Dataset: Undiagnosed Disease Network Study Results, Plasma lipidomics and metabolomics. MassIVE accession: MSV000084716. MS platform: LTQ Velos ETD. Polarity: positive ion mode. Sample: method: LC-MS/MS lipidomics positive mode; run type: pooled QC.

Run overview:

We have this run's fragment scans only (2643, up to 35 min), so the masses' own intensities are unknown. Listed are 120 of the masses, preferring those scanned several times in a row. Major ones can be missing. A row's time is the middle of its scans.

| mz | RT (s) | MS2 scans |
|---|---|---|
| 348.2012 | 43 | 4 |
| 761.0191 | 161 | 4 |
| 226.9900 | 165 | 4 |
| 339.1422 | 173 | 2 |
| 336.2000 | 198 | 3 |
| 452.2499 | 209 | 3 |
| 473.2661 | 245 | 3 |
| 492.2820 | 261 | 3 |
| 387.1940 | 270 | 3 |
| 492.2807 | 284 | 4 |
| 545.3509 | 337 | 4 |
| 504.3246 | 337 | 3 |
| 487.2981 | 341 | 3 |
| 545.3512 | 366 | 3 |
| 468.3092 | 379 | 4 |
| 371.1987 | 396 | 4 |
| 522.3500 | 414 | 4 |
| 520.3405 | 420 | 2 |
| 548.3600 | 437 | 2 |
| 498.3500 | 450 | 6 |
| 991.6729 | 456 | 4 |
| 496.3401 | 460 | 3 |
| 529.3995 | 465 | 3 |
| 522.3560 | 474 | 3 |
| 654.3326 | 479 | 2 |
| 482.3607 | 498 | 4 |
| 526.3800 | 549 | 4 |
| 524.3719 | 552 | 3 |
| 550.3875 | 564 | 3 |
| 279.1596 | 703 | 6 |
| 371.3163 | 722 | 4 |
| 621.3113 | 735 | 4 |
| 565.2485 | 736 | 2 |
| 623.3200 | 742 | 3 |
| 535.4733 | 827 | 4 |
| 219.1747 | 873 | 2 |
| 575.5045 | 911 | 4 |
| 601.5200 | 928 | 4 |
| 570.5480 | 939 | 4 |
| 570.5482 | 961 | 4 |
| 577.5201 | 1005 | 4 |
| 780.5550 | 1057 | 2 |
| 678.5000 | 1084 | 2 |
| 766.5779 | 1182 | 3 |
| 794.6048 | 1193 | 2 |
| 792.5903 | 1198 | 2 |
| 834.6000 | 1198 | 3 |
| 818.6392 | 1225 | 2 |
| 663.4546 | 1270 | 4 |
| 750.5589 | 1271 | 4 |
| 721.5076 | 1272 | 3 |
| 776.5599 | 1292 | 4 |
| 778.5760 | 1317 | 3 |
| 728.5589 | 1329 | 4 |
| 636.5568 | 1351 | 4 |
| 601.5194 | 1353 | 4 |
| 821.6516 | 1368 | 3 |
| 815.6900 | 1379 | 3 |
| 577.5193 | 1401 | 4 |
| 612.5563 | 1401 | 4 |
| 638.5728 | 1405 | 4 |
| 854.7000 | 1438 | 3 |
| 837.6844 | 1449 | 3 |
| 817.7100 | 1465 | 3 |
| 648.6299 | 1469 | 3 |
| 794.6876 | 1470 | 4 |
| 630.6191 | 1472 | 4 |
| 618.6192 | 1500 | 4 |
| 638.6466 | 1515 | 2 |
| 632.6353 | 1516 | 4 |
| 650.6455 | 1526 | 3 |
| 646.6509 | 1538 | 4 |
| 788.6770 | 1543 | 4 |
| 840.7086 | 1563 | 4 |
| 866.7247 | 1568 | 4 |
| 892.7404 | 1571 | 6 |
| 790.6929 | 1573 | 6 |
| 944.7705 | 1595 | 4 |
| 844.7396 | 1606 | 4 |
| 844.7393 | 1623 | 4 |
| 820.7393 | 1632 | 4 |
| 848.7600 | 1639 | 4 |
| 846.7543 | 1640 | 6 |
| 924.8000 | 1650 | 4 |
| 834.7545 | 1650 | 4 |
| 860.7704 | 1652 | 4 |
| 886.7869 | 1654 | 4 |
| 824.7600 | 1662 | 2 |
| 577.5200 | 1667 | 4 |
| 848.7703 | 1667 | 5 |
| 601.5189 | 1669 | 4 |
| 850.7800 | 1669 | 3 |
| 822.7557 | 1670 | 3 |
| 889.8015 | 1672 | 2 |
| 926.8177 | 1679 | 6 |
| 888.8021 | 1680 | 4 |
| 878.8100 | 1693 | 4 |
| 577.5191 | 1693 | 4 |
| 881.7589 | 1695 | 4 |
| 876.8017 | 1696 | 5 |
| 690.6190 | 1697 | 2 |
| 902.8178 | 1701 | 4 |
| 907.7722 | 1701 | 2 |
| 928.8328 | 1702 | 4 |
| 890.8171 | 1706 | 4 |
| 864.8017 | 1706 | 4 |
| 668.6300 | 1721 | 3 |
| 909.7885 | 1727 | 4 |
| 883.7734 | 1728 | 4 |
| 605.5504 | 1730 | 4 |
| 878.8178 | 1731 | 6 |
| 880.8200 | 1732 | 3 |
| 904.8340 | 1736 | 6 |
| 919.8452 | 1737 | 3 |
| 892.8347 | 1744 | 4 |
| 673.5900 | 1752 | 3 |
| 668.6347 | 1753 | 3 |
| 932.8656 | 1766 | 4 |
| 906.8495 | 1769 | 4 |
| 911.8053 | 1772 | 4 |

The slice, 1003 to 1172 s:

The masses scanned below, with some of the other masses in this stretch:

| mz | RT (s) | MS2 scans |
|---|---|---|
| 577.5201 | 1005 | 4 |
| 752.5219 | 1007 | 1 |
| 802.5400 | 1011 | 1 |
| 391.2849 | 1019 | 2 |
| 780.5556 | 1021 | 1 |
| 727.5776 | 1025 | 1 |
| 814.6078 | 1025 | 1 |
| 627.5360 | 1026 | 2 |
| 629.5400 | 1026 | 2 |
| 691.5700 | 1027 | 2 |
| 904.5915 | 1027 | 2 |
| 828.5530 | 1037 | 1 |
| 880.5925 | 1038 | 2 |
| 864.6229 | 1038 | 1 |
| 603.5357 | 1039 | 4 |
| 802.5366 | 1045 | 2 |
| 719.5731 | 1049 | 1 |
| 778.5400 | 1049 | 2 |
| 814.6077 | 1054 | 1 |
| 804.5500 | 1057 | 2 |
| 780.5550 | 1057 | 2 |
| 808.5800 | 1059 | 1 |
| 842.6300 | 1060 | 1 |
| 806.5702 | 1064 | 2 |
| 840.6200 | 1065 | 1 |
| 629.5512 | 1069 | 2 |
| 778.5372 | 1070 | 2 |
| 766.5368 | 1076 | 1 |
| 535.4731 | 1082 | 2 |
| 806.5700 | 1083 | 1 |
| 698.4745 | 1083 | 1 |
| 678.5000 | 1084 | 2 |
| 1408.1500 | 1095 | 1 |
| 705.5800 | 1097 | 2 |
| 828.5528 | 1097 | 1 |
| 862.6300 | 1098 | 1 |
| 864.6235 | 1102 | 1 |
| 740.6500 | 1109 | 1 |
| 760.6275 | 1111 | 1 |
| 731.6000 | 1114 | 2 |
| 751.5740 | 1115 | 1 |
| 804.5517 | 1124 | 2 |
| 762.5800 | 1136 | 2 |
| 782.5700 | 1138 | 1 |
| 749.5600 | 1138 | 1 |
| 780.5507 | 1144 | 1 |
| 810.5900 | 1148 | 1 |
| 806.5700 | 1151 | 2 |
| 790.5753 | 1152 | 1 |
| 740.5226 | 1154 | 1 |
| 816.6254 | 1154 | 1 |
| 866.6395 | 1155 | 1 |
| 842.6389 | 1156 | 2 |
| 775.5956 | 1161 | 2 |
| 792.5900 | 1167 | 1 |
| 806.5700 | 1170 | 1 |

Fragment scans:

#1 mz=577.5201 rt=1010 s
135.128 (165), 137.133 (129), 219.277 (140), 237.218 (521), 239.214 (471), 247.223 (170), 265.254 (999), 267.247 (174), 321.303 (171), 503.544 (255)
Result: Composition C37H69O4+; not identified further.

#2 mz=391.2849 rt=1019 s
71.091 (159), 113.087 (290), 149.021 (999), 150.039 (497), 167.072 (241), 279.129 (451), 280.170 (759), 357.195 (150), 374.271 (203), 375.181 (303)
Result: Ion formula probably C24H39O4+. Much of the strong signal is not assigned to this ion.

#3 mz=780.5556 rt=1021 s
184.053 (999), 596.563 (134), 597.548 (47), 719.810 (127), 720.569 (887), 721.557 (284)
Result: Fragment formulas: 721.557 C43H78O6P+, 597.548 C37H73O5+, 596.563 C37H74NO4+. Probably PC 36:5, C44H78NO8P, as [M+H]+. Confidence 0.86.

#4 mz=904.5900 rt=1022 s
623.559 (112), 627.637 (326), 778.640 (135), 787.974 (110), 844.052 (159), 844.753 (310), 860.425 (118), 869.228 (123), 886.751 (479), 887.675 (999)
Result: Ion formula probably C47H87NO13P+. Much of the strong signal is not assigned to this ion.

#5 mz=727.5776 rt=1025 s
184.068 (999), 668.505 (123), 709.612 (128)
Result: Mass differences fit C3H9N to 668.505. Ion formula probably C41H80N2O6P+. This scan alone may not settle the call.

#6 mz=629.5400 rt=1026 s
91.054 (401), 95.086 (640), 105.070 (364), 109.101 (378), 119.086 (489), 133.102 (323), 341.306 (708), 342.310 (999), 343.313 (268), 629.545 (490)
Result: Low-mass fragments fit 119.086 C9H11+, 109.101 C8H13+, 105.070 C8H9+, 95.086 C7H11+, 91.054 C7H7+. Possible markers: 91.054 (benzyl or tropylium).

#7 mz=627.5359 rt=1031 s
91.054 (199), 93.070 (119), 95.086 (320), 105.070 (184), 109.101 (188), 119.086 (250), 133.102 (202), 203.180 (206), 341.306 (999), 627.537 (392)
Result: Ion formula probably C41H71O4+.

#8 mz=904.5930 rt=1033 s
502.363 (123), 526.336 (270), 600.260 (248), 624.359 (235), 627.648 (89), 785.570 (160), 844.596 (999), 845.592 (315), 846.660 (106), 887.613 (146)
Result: Assigned product ions: 845.592 C46H86O11P+, 785.570 C44H82O9P+, 627.648 C44H83O+. Ion formula probably C47H87NO13P+.

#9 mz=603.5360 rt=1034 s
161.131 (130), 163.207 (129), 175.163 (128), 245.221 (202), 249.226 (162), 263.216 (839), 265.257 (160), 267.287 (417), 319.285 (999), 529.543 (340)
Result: Ion formula probably C39H71O4+.

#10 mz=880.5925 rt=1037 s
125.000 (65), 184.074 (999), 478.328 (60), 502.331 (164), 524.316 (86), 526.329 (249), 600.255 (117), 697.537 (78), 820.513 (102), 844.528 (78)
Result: Ion formula probably C45H87NO13P+. This scan alone may not settle the call. Confidence 0.69.

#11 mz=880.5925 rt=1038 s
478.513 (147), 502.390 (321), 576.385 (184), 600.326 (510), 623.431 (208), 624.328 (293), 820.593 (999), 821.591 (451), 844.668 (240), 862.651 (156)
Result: Ion formula probably C45H87NO13P+. This scan alone may not settle the call.

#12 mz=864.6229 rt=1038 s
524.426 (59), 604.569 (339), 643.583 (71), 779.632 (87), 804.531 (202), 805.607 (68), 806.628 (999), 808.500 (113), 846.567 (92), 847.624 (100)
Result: Ion formula probably C46H90NO11S+. This scan alone may not settle the call. Confidence 0.71.

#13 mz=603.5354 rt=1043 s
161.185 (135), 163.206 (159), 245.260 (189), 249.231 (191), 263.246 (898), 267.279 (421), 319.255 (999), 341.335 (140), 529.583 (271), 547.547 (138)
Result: Ion formula probably C39H71O4+. This scan alone may not settle the call.

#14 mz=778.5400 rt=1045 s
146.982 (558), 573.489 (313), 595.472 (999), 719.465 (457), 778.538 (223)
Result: Mass differences fit C3H9N to 719.465. Ion formula probably C42H78NNaO8P+. Confidence 0.51.

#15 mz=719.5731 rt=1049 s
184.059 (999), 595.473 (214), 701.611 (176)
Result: Ion formula probably C39H80N2O7P+. This scan alone may not settle the call.

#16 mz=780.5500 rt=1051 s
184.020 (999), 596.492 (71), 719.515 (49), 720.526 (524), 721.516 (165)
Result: Ion formula probably C44H79NO8P+.

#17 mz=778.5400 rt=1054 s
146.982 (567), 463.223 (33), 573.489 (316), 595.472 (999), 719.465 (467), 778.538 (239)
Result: Mass differences fit C3H9N to 719.465. Ion formula probably C42H78NNaO8P+. Confidence 0.51.

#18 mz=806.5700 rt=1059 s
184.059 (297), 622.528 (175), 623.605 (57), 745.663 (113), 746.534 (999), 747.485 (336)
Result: Ion formula probably C46H81NO8P+. This scan alone may not settle the call. Much of the strong signal is not assigned to this ion.

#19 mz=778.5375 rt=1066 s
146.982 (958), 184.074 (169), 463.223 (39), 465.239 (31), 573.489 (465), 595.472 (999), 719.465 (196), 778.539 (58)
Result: Mass differences fit C3H9N to 719.465. Peaks explained: 719.465 C39H69NaO8P+, 146.982 C2H5NaO4P+. Ion formula probably C42H78NNaO8P+. Confidence 0.51. Likely class: Glycerophospholipids.

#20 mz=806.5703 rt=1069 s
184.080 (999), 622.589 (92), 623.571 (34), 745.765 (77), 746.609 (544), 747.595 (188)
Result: Ion formula probably C46H81NO8P+. This scan alone may not settle the call.

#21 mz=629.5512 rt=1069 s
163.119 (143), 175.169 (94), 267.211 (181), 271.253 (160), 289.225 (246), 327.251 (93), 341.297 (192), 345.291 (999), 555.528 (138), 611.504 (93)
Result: Ion formula probably C41H73O4+.

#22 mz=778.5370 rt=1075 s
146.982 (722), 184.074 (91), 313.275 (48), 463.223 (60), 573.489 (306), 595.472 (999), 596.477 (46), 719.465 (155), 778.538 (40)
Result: Mass differences fit C3H9N to 719.465. Ion formula probably C42H78NNaO8P+. Confidence 0.51. Likely class: Glycerophospholipids.

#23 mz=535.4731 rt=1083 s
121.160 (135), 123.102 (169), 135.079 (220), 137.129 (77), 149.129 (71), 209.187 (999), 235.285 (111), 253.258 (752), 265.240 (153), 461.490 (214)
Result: Composition C34H63O4+; not identified further. This scan alone may not settle the call.

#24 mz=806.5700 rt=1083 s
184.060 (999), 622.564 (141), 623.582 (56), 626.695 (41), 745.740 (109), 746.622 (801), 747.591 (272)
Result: Ion formula probably C46H81NO8P+. This scan alone may not settle the call. Much of the strong signal is not assigned to this ion.

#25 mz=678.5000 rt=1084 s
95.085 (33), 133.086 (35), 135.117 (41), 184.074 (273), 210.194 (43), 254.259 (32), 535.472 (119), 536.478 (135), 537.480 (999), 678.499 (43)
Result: Mass differences fit C2H8NO4P to 537.480. Ion formula probably C36H71NO8P+. The selected precursor is its M+2 isotope peak. Confidence 0.50.

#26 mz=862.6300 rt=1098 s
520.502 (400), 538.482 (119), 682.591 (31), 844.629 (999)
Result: Ion formula probably C46H88NO13+. This scan alone may not settle the call.

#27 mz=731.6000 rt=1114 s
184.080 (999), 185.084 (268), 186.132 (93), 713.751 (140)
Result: Ion formula probably C41H82N2O6P+. The selected precursor is its M+2 isotope peak.

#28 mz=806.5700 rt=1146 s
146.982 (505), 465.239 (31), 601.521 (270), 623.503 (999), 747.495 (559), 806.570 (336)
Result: Mass differences fit C3H9N to 747.495. Probably PC 36:3, C44H82NO8P, as [M+Na]+. Confidence 0.83.

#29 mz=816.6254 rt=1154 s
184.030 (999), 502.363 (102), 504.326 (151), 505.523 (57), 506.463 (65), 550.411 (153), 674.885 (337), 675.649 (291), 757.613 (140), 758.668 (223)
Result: Ion formula probably C44H87N3O8P+. This ion alone may not settle the call.

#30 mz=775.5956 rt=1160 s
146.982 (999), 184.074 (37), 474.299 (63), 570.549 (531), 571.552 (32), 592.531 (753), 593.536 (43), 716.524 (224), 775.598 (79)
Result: Mass differences fit C3H9N to 716.524. Ion formula probably C42H84N2O8P+. Confidence 0.80. Likely class: Glycerophospholipids. This scan alone may not settle the call.

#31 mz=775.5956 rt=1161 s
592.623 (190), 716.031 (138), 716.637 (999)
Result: Ion formula probably C42H84N2O8P+. This scan alone may not settle the call. Much of the strong signal is not assigned to this ion.

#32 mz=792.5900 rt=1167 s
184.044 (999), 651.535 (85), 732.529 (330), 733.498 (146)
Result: Ion formula probably C46H83NO7P+. Confidence 0.82.

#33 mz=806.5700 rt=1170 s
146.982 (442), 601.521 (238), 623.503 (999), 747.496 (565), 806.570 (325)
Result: Mass differences fit C3H9N to 747.496. Probably PC 36:3, C44H82NO8P, as [M+Na]+. Confidence 0.83.

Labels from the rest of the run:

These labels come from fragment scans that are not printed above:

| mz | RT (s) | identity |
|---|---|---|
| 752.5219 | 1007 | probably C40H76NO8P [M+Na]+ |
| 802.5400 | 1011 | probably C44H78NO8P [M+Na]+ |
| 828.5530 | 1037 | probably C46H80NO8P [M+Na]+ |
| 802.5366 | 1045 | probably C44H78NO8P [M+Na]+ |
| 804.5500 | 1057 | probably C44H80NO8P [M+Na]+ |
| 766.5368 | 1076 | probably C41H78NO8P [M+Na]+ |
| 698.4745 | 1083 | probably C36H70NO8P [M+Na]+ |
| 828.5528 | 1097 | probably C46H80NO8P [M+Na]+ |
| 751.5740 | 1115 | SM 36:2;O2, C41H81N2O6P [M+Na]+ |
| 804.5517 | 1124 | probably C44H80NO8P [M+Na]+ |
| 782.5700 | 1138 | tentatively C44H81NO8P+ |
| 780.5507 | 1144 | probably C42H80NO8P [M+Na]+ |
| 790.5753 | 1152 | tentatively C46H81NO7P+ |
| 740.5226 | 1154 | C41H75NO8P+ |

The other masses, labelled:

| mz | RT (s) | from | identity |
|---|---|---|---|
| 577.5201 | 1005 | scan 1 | probably C37H69O4+ |
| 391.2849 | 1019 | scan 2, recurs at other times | tentatively C24H39O4+ (the spectrum may be mixed) (perhaps background, or a peak's tail) |
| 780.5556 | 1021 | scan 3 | likely PC 36:5, C44H78NO8P [M+H]+ |
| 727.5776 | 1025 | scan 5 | tentatively C41H80N2O6P+ |
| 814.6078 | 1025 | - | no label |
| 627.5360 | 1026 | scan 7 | tentatively C41H71O4+ |
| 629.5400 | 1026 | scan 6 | no label |
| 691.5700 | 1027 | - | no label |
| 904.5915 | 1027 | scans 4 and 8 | tentatively C47H87NO13P+ (the spectrum may be mixed) |
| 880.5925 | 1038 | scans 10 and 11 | tentatively C45H87NO13P+ |
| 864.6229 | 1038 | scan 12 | tentatively C46H90NO11S+ |
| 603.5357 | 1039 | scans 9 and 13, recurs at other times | tentatively C39H71O4+ (perhaps background, or a peak's tail) |
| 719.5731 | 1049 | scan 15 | tentatively C39H80N2O7P+ |
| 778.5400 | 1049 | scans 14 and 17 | tentatively C42H78NNaO8P+ |
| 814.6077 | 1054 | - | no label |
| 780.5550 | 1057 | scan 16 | tentatively C44H79NO8P+ |
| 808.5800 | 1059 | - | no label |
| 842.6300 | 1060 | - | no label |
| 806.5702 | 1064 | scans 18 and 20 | tentatively C46H81NO8P+ (the spectrum may be mixed) |
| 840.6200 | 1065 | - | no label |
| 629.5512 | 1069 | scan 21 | tentatively C41H73O4+ |
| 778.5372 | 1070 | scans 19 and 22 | tentatively C42H78NNaO8P+ |
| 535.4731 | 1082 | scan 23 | probably C34H63O4+ |
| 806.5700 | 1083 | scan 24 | tentatively C46H81NO8P+ (the spectrum may be mixed) |
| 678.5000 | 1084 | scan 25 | perhaps an isotope peak of C36H71NO8P+ |
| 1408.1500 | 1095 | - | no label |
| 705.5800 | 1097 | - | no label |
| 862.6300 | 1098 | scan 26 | tentatively C46H88NO13+ |
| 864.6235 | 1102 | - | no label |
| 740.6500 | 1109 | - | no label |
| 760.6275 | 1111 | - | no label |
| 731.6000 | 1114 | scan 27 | perhaps an isotope peak of C41H82N2O6P+ |
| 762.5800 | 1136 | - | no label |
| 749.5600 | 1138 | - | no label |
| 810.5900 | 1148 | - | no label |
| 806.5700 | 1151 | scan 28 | likely PC 36:3, C44H82NO8P [M+Na]+ |
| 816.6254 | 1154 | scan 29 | tentatively C44H87N3O8P+ |
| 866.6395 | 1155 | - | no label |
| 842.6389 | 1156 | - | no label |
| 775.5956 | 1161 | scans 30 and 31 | tentatively C42H84N2O8P+ |
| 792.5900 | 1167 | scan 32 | tentatively C46H83NO7P+ |
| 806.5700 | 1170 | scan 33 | likely PC 36:3, C44H82NO8P [M+Na]+ |